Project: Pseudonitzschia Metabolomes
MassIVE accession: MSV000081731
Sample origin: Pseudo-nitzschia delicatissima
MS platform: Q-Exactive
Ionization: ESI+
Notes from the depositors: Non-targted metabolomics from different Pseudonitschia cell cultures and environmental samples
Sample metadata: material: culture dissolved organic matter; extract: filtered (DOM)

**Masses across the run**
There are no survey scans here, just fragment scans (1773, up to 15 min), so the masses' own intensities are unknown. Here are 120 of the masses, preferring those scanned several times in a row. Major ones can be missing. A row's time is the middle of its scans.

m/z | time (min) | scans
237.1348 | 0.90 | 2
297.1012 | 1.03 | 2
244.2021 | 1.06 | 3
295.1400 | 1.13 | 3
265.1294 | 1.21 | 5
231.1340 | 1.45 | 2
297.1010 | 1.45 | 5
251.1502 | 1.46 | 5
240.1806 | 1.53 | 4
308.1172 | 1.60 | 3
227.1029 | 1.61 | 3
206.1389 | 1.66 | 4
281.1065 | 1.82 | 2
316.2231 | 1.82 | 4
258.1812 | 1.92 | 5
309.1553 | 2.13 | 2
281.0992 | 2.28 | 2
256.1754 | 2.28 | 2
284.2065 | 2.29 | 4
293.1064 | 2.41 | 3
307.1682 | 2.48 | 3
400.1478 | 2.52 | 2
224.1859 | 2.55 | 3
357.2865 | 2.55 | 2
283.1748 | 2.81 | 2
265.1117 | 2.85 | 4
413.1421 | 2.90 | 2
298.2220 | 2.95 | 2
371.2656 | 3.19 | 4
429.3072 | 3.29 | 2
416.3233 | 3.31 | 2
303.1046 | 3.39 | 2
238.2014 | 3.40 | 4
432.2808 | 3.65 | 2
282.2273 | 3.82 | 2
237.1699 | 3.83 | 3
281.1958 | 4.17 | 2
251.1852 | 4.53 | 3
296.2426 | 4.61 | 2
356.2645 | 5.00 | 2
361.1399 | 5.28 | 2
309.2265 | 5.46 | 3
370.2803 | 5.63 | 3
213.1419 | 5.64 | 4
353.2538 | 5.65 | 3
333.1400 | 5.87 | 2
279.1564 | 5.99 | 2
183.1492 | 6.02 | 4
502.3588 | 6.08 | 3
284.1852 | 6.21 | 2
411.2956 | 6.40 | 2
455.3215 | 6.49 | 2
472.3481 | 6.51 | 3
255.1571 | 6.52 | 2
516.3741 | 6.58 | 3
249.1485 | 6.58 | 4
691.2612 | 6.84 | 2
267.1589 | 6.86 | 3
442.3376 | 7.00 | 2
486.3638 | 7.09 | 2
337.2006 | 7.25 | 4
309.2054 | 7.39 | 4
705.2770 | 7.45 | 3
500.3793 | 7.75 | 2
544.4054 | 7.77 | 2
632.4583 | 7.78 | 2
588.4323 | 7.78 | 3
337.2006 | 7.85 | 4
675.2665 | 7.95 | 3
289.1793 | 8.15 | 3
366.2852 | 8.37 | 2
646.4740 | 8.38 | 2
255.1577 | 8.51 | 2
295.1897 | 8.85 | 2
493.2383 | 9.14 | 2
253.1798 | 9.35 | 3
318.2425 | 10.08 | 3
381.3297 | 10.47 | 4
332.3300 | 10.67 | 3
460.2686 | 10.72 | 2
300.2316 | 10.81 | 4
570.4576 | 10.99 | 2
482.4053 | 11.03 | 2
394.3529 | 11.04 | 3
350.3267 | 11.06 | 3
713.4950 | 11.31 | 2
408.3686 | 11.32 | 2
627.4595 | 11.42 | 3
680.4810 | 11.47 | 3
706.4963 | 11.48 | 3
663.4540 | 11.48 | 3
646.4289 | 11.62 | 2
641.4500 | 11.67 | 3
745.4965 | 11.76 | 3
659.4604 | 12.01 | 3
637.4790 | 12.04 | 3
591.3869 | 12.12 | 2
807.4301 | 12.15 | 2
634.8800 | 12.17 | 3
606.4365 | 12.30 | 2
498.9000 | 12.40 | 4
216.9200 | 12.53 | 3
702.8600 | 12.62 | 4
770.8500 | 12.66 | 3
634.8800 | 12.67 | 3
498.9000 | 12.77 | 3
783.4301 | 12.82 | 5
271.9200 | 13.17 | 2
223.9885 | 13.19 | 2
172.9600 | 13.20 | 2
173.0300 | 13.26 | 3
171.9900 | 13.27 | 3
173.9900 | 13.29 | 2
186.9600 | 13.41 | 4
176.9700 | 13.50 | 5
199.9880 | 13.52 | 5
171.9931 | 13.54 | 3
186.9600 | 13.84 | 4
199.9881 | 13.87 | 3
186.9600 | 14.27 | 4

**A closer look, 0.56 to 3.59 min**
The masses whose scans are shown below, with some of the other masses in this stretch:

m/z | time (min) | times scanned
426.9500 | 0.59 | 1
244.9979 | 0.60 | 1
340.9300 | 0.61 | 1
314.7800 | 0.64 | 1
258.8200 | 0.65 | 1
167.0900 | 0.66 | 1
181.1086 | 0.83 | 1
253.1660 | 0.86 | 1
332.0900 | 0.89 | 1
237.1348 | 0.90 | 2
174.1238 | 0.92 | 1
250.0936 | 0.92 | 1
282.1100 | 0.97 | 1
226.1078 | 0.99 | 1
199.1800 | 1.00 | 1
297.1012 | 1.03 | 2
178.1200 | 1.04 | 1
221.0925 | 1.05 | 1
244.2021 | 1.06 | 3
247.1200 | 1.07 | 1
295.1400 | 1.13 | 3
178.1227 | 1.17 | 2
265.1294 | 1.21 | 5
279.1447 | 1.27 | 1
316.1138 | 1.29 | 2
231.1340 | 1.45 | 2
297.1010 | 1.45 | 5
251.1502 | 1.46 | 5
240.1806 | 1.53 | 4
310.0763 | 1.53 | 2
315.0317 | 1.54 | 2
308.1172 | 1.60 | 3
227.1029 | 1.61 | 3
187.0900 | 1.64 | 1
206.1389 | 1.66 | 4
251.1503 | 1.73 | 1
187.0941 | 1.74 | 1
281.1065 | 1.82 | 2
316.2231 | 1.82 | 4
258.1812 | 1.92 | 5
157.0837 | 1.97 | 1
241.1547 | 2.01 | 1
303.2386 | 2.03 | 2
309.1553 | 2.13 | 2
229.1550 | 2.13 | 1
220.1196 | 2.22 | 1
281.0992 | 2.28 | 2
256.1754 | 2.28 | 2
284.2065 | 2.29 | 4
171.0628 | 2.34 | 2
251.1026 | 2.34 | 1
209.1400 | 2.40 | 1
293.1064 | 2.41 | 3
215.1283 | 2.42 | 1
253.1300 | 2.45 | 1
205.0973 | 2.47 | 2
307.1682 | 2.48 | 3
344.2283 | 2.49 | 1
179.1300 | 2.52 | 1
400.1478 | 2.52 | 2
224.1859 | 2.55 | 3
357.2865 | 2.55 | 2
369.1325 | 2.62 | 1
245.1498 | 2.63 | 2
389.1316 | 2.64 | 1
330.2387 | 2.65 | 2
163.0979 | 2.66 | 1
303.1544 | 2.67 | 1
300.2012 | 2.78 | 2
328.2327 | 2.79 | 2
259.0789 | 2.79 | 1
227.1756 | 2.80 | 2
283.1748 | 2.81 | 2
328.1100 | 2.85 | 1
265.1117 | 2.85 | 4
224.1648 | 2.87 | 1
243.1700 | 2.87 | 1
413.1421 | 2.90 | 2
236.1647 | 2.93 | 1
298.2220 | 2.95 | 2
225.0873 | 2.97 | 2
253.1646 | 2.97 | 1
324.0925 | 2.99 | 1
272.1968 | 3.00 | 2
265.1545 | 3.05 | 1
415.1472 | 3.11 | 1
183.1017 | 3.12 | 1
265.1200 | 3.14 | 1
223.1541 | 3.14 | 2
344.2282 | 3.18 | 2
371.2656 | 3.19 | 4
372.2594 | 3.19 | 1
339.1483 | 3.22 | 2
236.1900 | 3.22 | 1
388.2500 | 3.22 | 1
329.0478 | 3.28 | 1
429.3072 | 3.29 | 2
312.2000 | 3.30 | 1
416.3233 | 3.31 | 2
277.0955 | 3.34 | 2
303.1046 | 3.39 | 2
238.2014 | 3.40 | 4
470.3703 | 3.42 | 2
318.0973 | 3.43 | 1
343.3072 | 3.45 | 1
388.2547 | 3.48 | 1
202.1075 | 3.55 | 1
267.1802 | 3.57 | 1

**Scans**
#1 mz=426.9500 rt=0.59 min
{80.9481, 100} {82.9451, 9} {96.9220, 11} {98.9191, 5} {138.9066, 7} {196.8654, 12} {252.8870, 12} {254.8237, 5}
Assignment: Reads as inorganic or metal-containing ion.

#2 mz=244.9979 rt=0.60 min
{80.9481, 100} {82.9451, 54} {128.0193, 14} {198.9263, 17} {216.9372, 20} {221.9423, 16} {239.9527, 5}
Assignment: Reads as inorganic or metal-containing ion.

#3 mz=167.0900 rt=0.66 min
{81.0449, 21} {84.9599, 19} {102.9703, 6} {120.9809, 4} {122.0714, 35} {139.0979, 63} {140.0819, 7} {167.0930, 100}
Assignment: Likely formula C7H10N4O ([M+H]+, ion C7H11N4O+).
Peak assignments: m/z 167.0930 precursor | m/z 140.0819 C6H10N3O+ loss of HCN | m/z 139.0979 C6H11N4+ loss of CO | m/z 122.0714 C6H8N3+ loss of CH3NO | m/z 81.0449 C4H5N2+ loss of C3H6N2O

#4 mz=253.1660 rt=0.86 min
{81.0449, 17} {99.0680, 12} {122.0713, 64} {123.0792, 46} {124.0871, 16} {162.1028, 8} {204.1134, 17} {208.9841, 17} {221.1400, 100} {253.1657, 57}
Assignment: The ion is C12H21N4O2+.
Peak assignments: m/z 253.1657 precursor | m/z 204.1134 C11H14N3O+ | m/z 162.1028 C9H12N3+ loss of C3H9NO2 | m/z 124.0871 C6H10N3+ | m/z 123.0792 C6H9N3+• | m/z 122.0713 C6H8N3+ | m/z 81.0449 C4H5N2+

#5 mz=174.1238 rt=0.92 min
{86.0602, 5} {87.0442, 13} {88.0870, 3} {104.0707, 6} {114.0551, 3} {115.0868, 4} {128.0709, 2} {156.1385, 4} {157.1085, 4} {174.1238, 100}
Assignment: Likely formula C7H15N3O2 ([M+H]+, ion C7H16N3O2+).
Peak assignments: m/z 174.1238 precursor | m/z 128.0709 C6H10NO2+ loss of CH6N2 | m/z 115.0868 C5H11N2O+ loss of C2H5NO | m/z 114.0551 C5H8NO2+ loss of C2H8N2 | m/z 104.0707 C4H10NO2+ loss of C3H6N2 | m/z 88.0870 C3H10N3+ loss of C4H6O2 | m/z 87.0442 C4H7O2+ loss of C3H9N3 | m/z 86.0602 C4H8NO+ loss of C3H8N2O
Candidates for C7H15N3O2 [M+H]+, with the chance of each: 4-[[amino(dimethylamino)methylidene]amino]butanoic acid, CN(C)C(N)=NCCCC(=O)O 0.13 | CN=C(NC)NCCCC(=O)O (in silico) 0.05 | NIO, CC(=N)NCCCC(N)C(=O)O 0.04 | none of these 0.78

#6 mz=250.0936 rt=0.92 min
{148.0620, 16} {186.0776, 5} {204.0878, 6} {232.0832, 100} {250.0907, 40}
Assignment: Likely formula C10H11N5O3 ([M+H]+, ion C10H12N5O3+).
Peak assignments: m/z 232.0832 C10H10N5O2+ loss of H2O | m/z 204.0878 C9H10N5O+ loss of CH2O2 | m/z 186.0776 C9H8N5+ loss of CH2O2 + H2O | m/z 148.0620 C6H6N5+
Candidates for C10H11N5O3 [M+H]+, with the chance of each: O=C(O)C(=CCNc1ncnc2nc[nH]c12)CO (in silico) 0.08 | 8,5'-Cyclo-2'-deoxyadenosine, Nc1ncnc2c1nc1n2C2CC(O)C(O2)C1O 0.06 | none of these 0.86

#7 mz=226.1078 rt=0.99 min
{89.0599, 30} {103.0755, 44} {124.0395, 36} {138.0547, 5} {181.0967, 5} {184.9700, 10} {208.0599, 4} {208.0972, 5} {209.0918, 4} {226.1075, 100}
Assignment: Tentative composition C11H16NO4+.
Peak assignments: m/z 226.1075 precursor | m/z 208.0972 C11H14NO3+ loss of H2O | m/z 138.0547 C7H8NO2+ loss of C4H8O2 | m/z 124.0395 C6H6NO2+ | m/z 103.0755 C5H11O2+ | m/z 89.0599 C4H9O2+

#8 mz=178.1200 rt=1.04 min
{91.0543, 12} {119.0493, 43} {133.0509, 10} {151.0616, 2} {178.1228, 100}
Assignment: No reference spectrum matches. No confident formula.

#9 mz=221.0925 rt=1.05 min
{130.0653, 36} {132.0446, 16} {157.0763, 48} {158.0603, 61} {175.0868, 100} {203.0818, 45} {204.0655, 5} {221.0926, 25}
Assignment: The ion is C11H13N2O3+. Likely class: Indoles and derivatives. Possibly formed in the source.
Peak assignments: m/z 221.0926 precursor | m/z 204.0655 C11H10NO3+ loss of NH3 | m/z 203.0818 C11H11N2O2+ loss of H2O | m/z 175.0868 C10H11N2O+ loss of CH2O2 | m/z 158.0603 C10H8NO+ loss of CH5NO2 | m/z 157.0763 C10H9N2+ loss of CH2O2 + H2O | m/z 132.0446 C8H6NO+ loss of C3H7NO2 | m/z 130.0653 C9H8N+ loss of C2H5NO3

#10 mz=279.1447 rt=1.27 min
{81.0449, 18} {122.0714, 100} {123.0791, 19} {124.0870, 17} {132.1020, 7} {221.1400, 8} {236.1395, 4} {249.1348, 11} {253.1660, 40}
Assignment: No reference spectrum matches. No confident formula. Losses from the precursor: CH2O to 249.1348. Low-mass fragments fit 132.1020 C6H14NO2+, 124.0870 C6H10N3+, 122.0714 C6H8N3+, 81.0449 C4H5N2+.

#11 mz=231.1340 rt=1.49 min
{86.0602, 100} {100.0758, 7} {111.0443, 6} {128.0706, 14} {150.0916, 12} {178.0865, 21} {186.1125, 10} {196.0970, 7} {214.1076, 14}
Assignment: Likely formula C10H18N2O4 ([M+H]+, ion C10H19N2O4+). Likely class: Carboxylic acids and derivatives.
Peak assignments: m/z 214.1076 C10H16NO4+ loss of NH3 | m/z 196.0970 C10H14NO3+ loss of H2O + NH3 | m/z 186.1125 C9H16NO3+ loss of CH3NO | m/z 178.0865 C10H12NO2+ loss of 2 H2O + NH3 | m/z 150.0916 C9H12NO+ | m/z 128.0706 C6H10NO2+ | m/z 111.0443 C6H7O2+ | m/z 100.0758 C5H10NO+ | m/z 86.0602 C4H8NO+

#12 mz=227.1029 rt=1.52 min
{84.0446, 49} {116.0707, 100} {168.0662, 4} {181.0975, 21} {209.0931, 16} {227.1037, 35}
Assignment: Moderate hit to PyroGlu-Pro, O=C1CCC(C(=O)N2CCCC2C(=O)O)N1; C10H14N2O4 as [M+H]+. The formula is firmer than the structure.
Peak assignments: m/z 227.1037 precursor | m/z 209.0931 C10H13N2O3+ loss of H2O | m/z 181.0975 C9H13N2O2+ loss of CH2O2 | m/z 116.0707 C5H10NO2+ | m/z 84.0446 C4H6NO+

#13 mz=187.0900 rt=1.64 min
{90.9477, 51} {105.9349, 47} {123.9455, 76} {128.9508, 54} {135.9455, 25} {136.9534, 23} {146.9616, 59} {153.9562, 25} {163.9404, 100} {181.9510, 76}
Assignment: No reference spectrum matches. No confident formula.

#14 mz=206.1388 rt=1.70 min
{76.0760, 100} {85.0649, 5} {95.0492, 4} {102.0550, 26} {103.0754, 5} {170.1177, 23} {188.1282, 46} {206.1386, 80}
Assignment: Dexpanthenol, C9H19NO4, [M+H]+, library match (level 2). SMILES CC(C)(CO)C(O)C(=O)NCCCO.
Peak assignments: m/z 206.1386 precursor | m/z 188.1282 C9H18NO3+ loss of H2O | m/z 170.1177 C9H16NO2+ loss of 2 H2O | m/z 103.0754 C5H11O2+ from *C(O)C(C)(C)CO | m/z 102.0550 C4H8NO2+ from *C(=O)NCCCO | m/z 95.0492 C6H7O+ | m/z 85.0649 C5H9O+ | m/z 76.0760 C3H10NO+

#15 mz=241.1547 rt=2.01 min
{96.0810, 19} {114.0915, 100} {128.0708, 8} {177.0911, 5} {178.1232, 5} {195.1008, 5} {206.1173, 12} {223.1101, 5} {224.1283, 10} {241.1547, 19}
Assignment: The ion is C12H21N2O3+.
Peak assignments: m/z 241.1547 precursor | m/z 224.1283 C12H18NO3+ loss of NH3 | m/z 206.1173 C12H16NO2+ loss of H2O + NH3 | m/z 195.1008 C11H15O3+ loss of CH6N2 | m/z 178.1232 C11H16NO+ loss of CH5NO2 | m/z 177.0911 C11H13O2+ | m/z 128.0708 C6H10NO2+ | m/z 114.0915 C6H12NO+ | m/z 96.0810 C6H10N+

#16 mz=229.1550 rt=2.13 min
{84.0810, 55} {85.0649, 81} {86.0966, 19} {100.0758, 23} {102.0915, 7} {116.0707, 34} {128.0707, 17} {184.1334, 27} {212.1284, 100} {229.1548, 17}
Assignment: The ion is C11H21N2O3+.
Peak assignments: m/z 229.1548 precursor | m/z 212.1284 C11H18NO3+ loss of NH3 | m/z 184.1334 C10H18NO2+ loss of CH3NO | m/z 128.0707 C6H10NO2+ | m/z 116.0707 C5H10NO2+ | m/z 102.0915 C5H12NO+ | m/z 100.0758 C5H10NO+ | m/z 86.0966 C5H12N+ | m/z 85.0649 C5H9O+ | m/z 84.0810 C5H10N+

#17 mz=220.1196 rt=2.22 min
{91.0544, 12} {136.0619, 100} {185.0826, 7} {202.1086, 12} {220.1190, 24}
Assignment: C10H13N5O, seen as [M+H]+; assigned to Zeatin, CC(=CCNc1nc[nH]c2ncnc1-2)CO. Likely class: Imidazopyrimidines.
Peak assignments: m/z 220.1190 precursor | m/z 202.1086 C10H12N5+ loss of H2O | m/z 185.0826 C10H9N4+ loss of H2O + NH3 | m/z 136.0619 C5H6N5+ protonated adenine | m/z 91.0544 C7H7+
Candidates for C10H13N5O [M+H]+, with the chance of each: Zeatin, CC(=CCNc1nc[nH]c2ncnc1-2)CO 0.93 | none of these 0.07

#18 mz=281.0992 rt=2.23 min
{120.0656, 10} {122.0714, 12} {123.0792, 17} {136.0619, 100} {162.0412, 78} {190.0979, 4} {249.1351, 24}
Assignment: Likely formula C10H12N6O4 ([M+H]+, ion C10H13N6O4+).
Peak assignments: m/z 162.0412 C6H4N5O+ | m/z 136.0619 C5H6N5+ | m/z 123.0792 C6H9N3+• | m/z 122.0714 C6H8N3+ | m/z 120.0656 C4H10NO3+
Candidates for C10H12N6O4 [M+H]+, with the chance of each: 3-hydroxy-2-(7H-purin-6-ylcarbamoylamino)butanoic acid, CC(O)C(NC(=O)Nc1ncnc2nc[nH]c12)C(=O)O 0.47 | none of these 0.53

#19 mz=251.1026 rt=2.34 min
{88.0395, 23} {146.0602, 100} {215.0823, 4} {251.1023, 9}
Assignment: Likely formula C12H14N2O4 ([M+H]+, ion C12H15N2O4+).
Peak assignments: m/z 251.1023 precursor | m/z 215.0823 C12H11N2O2+ loss of 2 H2O | m/z 146.0602 C9H8NO+ | m/z 88.0395 C3H6NO2+
Candidates for C12H14N2O4 [M+H]+, with the chance of each: COC(=O)C(N)CC1(O)C(=O)Nc2ccccc21 (in silico) 0.10 | none of these 0.90

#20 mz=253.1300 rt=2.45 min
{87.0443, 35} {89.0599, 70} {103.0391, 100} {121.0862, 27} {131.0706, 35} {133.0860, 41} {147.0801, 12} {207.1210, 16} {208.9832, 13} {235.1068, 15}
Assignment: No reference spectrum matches. Tentative formulas, best first: C11H17N4O3+, score 0.55. If right, neutral C11H16N4O3, [M+H]+. Assuming C11H17N4O3+: fragment formulas: 131.0706 C6H11O3+, 121.0862 C5H13O3+, 103.0391 C4H7O3+, 87.0443 C4H7O2+.

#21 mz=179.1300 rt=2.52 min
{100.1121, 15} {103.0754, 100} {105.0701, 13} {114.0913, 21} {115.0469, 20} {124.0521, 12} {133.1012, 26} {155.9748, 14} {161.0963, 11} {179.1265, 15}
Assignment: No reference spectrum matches. No confident formula. Low-mass fragments fit 133.1012 C10H13+, 114.0913 C6H12NO+, 105.0701 C8H9+, 100.1121 C6H14N+.

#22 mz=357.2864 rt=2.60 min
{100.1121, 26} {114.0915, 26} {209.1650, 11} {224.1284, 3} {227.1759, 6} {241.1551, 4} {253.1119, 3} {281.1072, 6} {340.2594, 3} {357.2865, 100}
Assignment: Likely formula C18H36N4O3 ([M+H]+, ion C18H37N4O3+). Likely class: Carboxylic acids and derivatives.
Peak assignments: m/z 357.2865 precursor | m/z 340.2594 C18H34N3O3+ loss of NH3 | m/z 241.1551 C12H21N2O3+ | m/z 227.1759 C12H23N2O2+ | m/z 209.1650 C12H21N2O+ | m/z 114.0915 C6H12NO+ | m/z 100.1121 C6H14N+

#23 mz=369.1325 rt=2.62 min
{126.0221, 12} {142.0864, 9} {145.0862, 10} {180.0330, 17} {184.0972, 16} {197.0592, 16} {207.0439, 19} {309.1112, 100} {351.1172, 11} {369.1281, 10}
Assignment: Likely formula C13H24N2O8S ([M+H]+, ion C13H25N2O8S+). Likely class: Carboxylic acids and derivatives.
Peak assignments: m/z 309.1112 C11H21N2O6S+ loss of C2H4O2 | m/z 207.0439 C6H11N2O4S+ | m/z 184.0972 C9H14NO3+ | m/z 180.0330 C5H10NO4S+ | m/z 145.0862 C7H13O3+ | m/z 142.0864 C7H12NO2+ | m/z 126.0221 C2H8NO3S+
Candidates for C13H24N2O8S [M+H]+, with the chance of each: CC(=O)OCC(C)(C)C(O)C(=O)NCCC(=O)NCCS(=O)(=O)O (in silico) 0.22 | none of these 0.78

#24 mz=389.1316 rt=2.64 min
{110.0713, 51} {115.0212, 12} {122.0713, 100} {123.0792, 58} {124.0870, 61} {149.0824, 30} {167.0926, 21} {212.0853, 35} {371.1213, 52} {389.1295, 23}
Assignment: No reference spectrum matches. Tentative formulas, best first: C15H25N4O4S2+, score 0.36. Losses from the precursor: H2O to 371.1213. Low-mass fragments fit 167.0926 C7H11N4O+, 149.0824 C7H9N4+, 124.0870 C6H10N3+, 122.0713 C6H8N3+, 110.0713 C5H8N3+. Commonly read as 110.0713 (histidine immonium), though other structures fit.

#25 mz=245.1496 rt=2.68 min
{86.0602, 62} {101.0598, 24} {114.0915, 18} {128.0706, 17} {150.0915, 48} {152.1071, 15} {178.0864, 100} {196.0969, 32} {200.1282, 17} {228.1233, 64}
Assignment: The ion is C11H21N2O4+.
Peak assignments: m/z 228.1233 C11H18NO4+ loss of NH3 | m/z 200.1282 C10H18NO3+ loss of CH3NO | m/z 196.0969 C10H14NO3+ | m/z 178.0864 C10H12NO2+ | m/z 152.1071 C9H14NO+ loss of C2H7NO3 | m/z 150.0915 C9H12NO+ | m/z 128.0706 C6H10NO2+ | m/z 114.0915 C6H12NO+ | m/z 101.0598 C5H9O2+ | m/z 86.0602 C4H8NO+

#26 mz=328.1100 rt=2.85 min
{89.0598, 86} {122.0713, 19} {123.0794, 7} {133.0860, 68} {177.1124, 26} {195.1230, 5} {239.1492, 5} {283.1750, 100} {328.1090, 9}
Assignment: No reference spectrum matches. No confident formula. Low-mass fragments fit 133.0860 C6H13O3+, 122.0713 C6H8N3+, 89.0598 C4H9O2+. Commonly read as 133.0860 (polyethylene glycol unit), 89.0598 (polyethylene glycol unit), though other structures fit.

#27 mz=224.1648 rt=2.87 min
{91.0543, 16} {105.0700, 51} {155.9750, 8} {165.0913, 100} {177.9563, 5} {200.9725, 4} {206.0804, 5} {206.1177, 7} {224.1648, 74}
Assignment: The ion is C13H22NO2+.
Peak assignments: m/z 224.1648 precursor | m/z 165.0913 C10H13O2+ loss of C3H9N | m/z 105.0700 C8H9+ | m/z 91.0543 C7H7+

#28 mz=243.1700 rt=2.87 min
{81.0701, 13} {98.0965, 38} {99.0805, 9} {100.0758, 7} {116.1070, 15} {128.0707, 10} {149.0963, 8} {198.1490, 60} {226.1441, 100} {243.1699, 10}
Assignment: The ion is C12H23N2O3+.
Peak assignments: m/z 243.1699 precursor | m/z 226.1441 C12H20NO3+ loss of NH3 | m/z 198.1490 C11H20NO2+ loss of CH3NO | m/z 149.0963 C10H13O+ | m/z 128.0707 C6H10NO2+ | m/z 116.1070 C6H14NO+ | m/z 100.0758 C5H10NO+ | m/z 99.0805 C6H11O+ | m/z 98.0965 C6H12N+ | m/z 81.0701 C6H9+
Candidates for C12H22N2O3 [M+H]+, with the chance of each: NC(=O)CCCCC(=O)NCCCCCC=O (in silico) 0.11 | none of these 0.89

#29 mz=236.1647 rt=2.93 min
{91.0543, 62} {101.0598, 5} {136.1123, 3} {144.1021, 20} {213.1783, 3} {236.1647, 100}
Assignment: Likely formula C14H22NO2 ([M]+, ion C14H22NO2+).
Peak assignments: m/z 236.1647 precursor | m/z 144.1021 C7H14NO2+ loss of C7H8 | m/z 136.1123 C9H14N+ | m/z 101.0598 C5H9O2+ | m/z 91.0543 C7H7+
Candidates for C14H22NO2 [M]+, with the chance of each: C[N+](C)(CCCCC(=O)O)Cc1ccccc1 (in silico) 0.17 | none of these 0.83

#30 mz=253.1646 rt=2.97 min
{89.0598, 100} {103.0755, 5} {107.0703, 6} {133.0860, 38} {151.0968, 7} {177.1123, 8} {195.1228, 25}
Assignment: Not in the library, but it fragments like Tetraethyleneglycol monobutyl ether (CCCCOCCOCCOCCOCCO) offset by +1.9793 = +O -CH2. That gives C11H24O6 ([M+H]+). The link is tentative.
Peak assignments: m/z 195.1228 C8H19O5+ loss of C3H6O | m/z 177.1123 C8H17O4+ loss of C3H8O2 | m/z 151.0968 C6H15O4+ | m/z 133.0860 C6H13O3+ | m/z 107.0703 C4H11O3+ | m/z 103.0755 C5H11O2+ | m/z 89.0598 C4H9O2+

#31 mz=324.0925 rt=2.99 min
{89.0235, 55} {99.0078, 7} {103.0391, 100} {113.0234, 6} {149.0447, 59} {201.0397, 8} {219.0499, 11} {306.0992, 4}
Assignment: The ion is C11H18NO10+. Likely class: Carboxylic acids and derivatives.
Peak assignments: m/z 219.0499 C8H11O7+ | m/z 201.0397 C8H9O6+ | m/z 149.0447 C5H9O5+ | m/z 113.0234 C5H5O3+ | m/z 103.0391 C4H7O3+ | m/z 99.0078 C4H3O3+ | m/z 89.0235 C3H5O3+

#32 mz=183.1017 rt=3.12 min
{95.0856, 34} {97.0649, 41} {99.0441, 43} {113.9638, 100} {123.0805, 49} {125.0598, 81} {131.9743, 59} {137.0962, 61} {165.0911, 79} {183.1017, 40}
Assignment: Likely formula C10H14O3 ([M+H]+, ion C10H15O3+).
Peak assignments: m/z 183.1017 precursor | m/z 165.0911 C10H13O2+ loss of H2O | m/z 137.0962 C9H13O+ loss of CH2O2 | m/z 125.0598 C7H9O2+ loss of C3H6O | m/z 123.0805 C8H11O+ loss of C2H4O2 | m/z 99.0441 C5H7O2+ loss of C5H8O | m/z 97.0649 C6H9O+ loss of C4H6O2 | m/z 95.0856 C7H11+ loss of C3H4O3

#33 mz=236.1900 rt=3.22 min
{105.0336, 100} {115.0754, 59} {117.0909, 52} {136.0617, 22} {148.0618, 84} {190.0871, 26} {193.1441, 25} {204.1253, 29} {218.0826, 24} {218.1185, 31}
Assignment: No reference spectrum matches. No confident formula.

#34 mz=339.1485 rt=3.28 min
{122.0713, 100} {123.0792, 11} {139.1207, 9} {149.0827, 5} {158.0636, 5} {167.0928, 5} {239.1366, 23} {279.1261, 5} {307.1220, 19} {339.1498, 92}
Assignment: Tentative composition C15H23N4O3S+.
Peak assignments: m/z 339.1498 precursor | m/z 307.1220 C14H19N4O2S+ loss of CH4O | m/z 167.0928 C7H11N4O+ | m/z 158.0636 C7H12NOS+ | m/z 149.0827 C7H9N4+ | m/z 123.0792 C6H9N3+• | m/z 122.0713 C6H8N3+

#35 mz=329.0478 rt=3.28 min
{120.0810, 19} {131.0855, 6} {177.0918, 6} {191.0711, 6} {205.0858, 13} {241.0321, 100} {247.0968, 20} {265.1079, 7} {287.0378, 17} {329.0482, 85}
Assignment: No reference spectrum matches. Tentative formulas, best first: C17H13O5S+, score 0.29. Losses from the precursor: C2H2O to 287.0378. Low-mass fragments fit 120.0810 C8H10N+. Commonly read as 120.0810 (phenylalanine immonium), though other structures fit.

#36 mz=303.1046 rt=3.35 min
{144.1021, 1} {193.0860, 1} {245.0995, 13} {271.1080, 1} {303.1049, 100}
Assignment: Tentative composition C11H20NaO8+.
Peak assignments: m/z 303.1049 precursor | m/z 245.0995 C9H18NaO6+ loss of C2H2O2

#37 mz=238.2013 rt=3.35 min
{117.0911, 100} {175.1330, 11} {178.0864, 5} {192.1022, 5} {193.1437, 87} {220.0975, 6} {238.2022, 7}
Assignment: Tentative composition C11H28NO4+. Likely class: Organooxygen compounds.
Peak assignments: m/z 238.2022 precursor | m/z 193.1437 C9H21O4+ loss of C2H7N | m/z 175.1330 C9H19O3+ | m/z 117.0911 C6H13O2+
Candidates for C11H24O4 [M+NH4]+, with the chance of each: 1-[1-(1-ethoxypropan-2-yloxy)propan-2-yloxy]propan-2-ol, CCOCC(C)OCC(C)OCC(C)O 0.13 | 3-[3-(3-ethoxypropoxy)propoxy]propan-1-ol, CCOCCCOCCCOCCCO 0.05 | none of these 0.82

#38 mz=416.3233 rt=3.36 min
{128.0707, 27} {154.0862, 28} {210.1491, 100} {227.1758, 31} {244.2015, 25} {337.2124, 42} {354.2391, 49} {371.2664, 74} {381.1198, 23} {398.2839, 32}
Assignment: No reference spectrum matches. No confident formula. Losses from the precursor: C2H7N to 371.2664. Low-mass fragments fit 154.0862 C8H12NO2+, 128.0707 C6H10NO2+.

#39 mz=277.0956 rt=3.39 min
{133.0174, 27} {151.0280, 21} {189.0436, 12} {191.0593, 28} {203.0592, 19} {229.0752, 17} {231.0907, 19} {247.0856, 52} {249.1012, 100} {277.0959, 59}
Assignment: Reads as calcium adduct ion (CaC10H21O6+).

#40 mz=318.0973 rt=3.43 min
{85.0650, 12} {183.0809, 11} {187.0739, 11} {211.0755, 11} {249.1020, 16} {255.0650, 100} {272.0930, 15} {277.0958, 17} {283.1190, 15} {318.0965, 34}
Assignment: Tentative composition C16H16NO6+.
Peak assignments: m/z 318.0965 precursor | m/z 277.0958 C14H15NO5+• | m/z 272.0930 C15H14NO4+ loss of CH2O2 | m/z 255.0650 C15H11O4+ loss of CH5NO2 | m/z 211.0755 C14H11O2+ | m/z 183.0809 C13H11O+ | m/z 85.0650 C5H9O+

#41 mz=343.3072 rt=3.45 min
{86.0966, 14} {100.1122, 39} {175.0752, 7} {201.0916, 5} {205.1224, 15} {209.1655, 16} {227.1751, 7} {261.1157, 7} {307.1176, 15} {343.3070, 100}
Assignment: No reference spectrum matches. No confident formula. Low-mass fragments fit 100.1122 C6H14N+, 86.0966 C5H12N+. Commonly read as 86.0966 (leucine or isoleucine immonium), though other structures fit.

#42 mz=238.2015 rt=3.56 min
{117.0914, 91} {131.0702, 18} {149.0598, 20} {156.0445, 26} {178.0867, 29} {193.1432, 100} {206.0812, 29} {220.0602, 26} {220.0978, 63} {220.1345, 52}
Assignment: Tentative composition C11H28NO4+.

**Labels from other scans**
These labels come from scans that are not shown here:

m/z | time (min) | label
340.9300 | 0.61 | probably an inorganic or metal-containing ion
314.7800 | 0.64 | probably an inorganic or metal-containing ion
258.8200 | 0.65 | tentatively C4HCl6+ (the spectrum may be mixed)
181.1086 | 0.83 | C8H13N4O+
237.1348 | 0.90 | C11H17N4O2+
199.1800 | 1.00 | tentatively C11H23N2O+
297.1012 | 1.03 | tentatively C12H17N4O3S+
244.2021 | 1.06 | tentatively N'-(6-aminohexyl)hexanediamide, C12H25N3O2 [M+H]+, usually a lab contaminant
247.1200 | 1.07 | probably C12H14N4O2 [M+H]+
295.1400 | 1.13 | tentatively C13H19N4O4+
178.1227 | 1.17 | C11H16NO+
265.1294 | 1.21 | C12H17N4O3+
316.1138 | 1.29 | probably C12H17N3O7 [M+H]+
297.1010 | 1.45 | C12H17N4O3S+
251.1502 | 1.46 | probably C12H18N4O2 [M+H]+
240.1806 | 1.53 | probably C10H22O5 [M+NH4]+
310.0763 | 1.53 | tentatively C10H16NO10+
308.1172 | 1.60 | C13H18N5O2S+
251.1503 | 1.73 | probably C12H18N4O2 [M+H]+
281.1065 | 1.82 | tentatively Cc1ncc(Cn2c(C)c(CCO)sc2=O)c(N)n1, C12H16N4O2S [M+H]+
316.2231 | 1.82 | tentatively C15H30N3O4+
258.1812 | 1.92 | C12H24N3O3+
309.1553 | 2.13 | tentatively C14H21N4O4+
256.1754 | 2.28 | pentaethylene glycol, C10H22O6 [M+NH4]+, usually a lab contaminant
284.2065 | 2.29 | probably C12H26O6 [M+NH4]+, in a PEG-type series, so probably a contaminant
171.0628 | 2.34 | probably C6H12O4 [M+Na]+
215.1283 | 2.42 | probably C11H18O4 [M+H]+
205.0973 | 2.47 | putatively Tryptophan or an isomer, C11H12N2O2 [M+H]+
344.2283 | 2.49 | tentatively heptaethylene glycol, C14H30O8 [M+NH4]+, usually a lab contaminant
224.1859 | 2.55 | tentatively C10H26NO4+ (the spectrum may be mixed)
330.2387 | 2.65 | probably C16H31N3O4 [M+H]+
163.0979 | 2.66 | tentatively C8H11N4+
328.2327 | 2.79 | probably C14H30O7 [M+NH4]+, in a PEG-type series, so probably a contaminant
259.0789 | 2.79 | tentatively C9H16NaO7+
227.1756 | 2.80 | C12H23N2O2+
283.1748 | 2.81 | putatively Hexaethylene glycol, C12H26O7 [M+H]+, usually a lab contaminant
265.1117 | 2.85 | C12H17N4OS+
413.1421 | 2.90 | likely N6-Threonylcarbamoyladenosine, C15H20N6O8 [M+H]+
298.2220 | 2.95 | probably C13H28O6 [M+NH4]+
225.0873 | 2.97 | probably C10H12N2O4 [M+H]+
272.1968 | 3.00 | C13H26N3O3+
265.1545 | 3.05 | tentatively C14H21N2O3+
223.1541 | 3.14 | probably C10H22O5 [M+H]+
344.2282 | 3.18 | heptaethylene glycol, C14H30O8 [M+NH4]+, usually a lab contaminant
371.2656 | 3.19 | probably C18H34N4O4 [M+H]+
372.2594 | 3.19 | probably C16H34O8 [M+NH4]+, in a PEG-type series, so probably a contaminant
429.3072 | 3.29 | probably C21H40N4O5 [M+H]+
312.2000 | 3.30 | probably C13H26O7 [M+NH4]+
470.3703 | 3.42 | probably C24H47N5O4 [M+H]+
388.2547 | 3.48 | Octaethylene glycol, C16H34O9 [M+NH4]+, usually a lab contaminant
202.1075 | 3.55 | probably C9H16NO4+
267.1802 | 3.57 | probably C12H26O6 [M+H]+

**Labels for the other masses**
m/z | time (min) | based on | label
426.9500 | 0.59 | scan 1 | probably an inorganic or metal-containing ion
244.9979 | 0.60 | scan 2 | probably an inorganic or metal-containing ion
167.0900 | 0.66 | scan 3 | probably C7H10N4O [M+H]+
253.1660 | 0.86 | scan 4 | C12H21N4O2+
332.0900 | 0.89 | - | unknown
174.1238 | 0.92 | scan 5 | probably C7H15N3O2 [M+H]+
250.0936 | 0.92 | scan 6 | probably C10H11N5O3 [M+H]+
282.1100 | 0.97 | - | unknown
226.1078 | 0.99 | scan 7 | tentatively C11H16NO4+
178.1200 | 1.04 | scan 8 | unknown
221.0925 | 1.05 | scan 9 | C11H13N2O3+
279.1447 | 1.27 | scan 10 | unknown
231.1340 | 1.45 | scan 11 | probably C10H18N2O4 [M+H]+
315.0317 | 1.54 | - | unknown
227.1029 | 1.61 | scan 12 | tentatively PyroGlu-Pro or an isomer, C10H14N2O4 [M+H]+
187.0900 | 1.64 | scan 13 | unknown
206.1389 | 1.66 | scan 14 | putatively Dexpanthenol, C9H19NO4 [M+H]+
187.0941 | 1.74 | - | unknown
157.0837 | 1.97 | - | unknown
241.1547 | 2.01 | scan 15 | C12H21N2O3+
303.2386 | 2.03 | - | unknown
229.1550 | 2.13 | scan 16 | C11H21N2O3+
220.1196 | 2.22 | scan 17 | Zeatin, C10H13N5O [M+H]+
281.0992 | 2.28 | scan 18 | probably C10H12N6O4 [M+H]+
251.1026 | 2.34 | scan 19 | probably C12H14N2O4 [M+H]+
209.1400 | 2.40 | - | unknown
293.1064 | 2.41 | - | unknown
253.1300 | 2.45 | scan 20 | unknown
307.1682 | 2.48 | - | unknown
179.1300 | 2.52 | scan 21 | unknown
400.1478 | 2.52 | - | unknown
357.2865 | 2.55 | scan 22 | probably C18H36N4O3 [M+H]+
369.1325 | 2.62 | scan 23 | probably C13H24N2O8S [M+H]+
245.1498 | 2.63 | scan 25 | C11H21N2O4+
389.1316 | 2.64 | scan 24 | unknown
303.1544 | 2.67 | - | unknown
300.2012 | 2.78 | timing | probably [M+NH4]+ of the molecule that gives 283.1748 (putatively Hexaethylene glycol), usually a lab contaminant
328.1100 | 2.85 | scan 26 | unknown
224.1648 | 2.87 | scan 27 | C13H22NO2+
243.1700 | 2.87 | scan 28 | C12H23N2O3+
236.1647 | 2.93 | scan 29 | probably C14H22NO2 [M]+
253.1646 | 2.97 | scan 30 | probably C11H24O6 [M+H]+
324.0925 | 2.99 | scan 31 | C11H18NO10+
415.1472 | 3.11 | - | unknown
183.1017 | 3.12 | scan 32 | probably C10H14O3 [M+H]+
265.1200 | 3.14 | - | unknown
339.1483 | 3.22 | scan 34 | tentatively C15H23N4O3S+
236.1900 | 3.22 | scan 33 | unknown
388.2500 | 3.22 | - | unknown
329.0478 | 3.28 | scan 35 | unknown
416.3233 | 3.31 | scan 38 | unknown
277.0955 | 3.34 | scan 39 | probably a calcium adduct ion
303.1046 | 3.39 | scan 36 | tentatively C11H20NaO8+
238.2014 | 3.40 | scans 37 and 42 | tentatively C11H28NO4+
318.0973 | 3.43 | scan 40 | tentatively C16H16NO6+
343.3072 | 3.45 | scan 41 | unknown

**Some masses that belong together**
- At 2.81 min, 2 masses probably come from one molecule, putatively Hexaethylene glycol (C12H26O7), usually a lab contaminant: 283.1748 [M+H]+ and 300.2012 [M+NH4]+.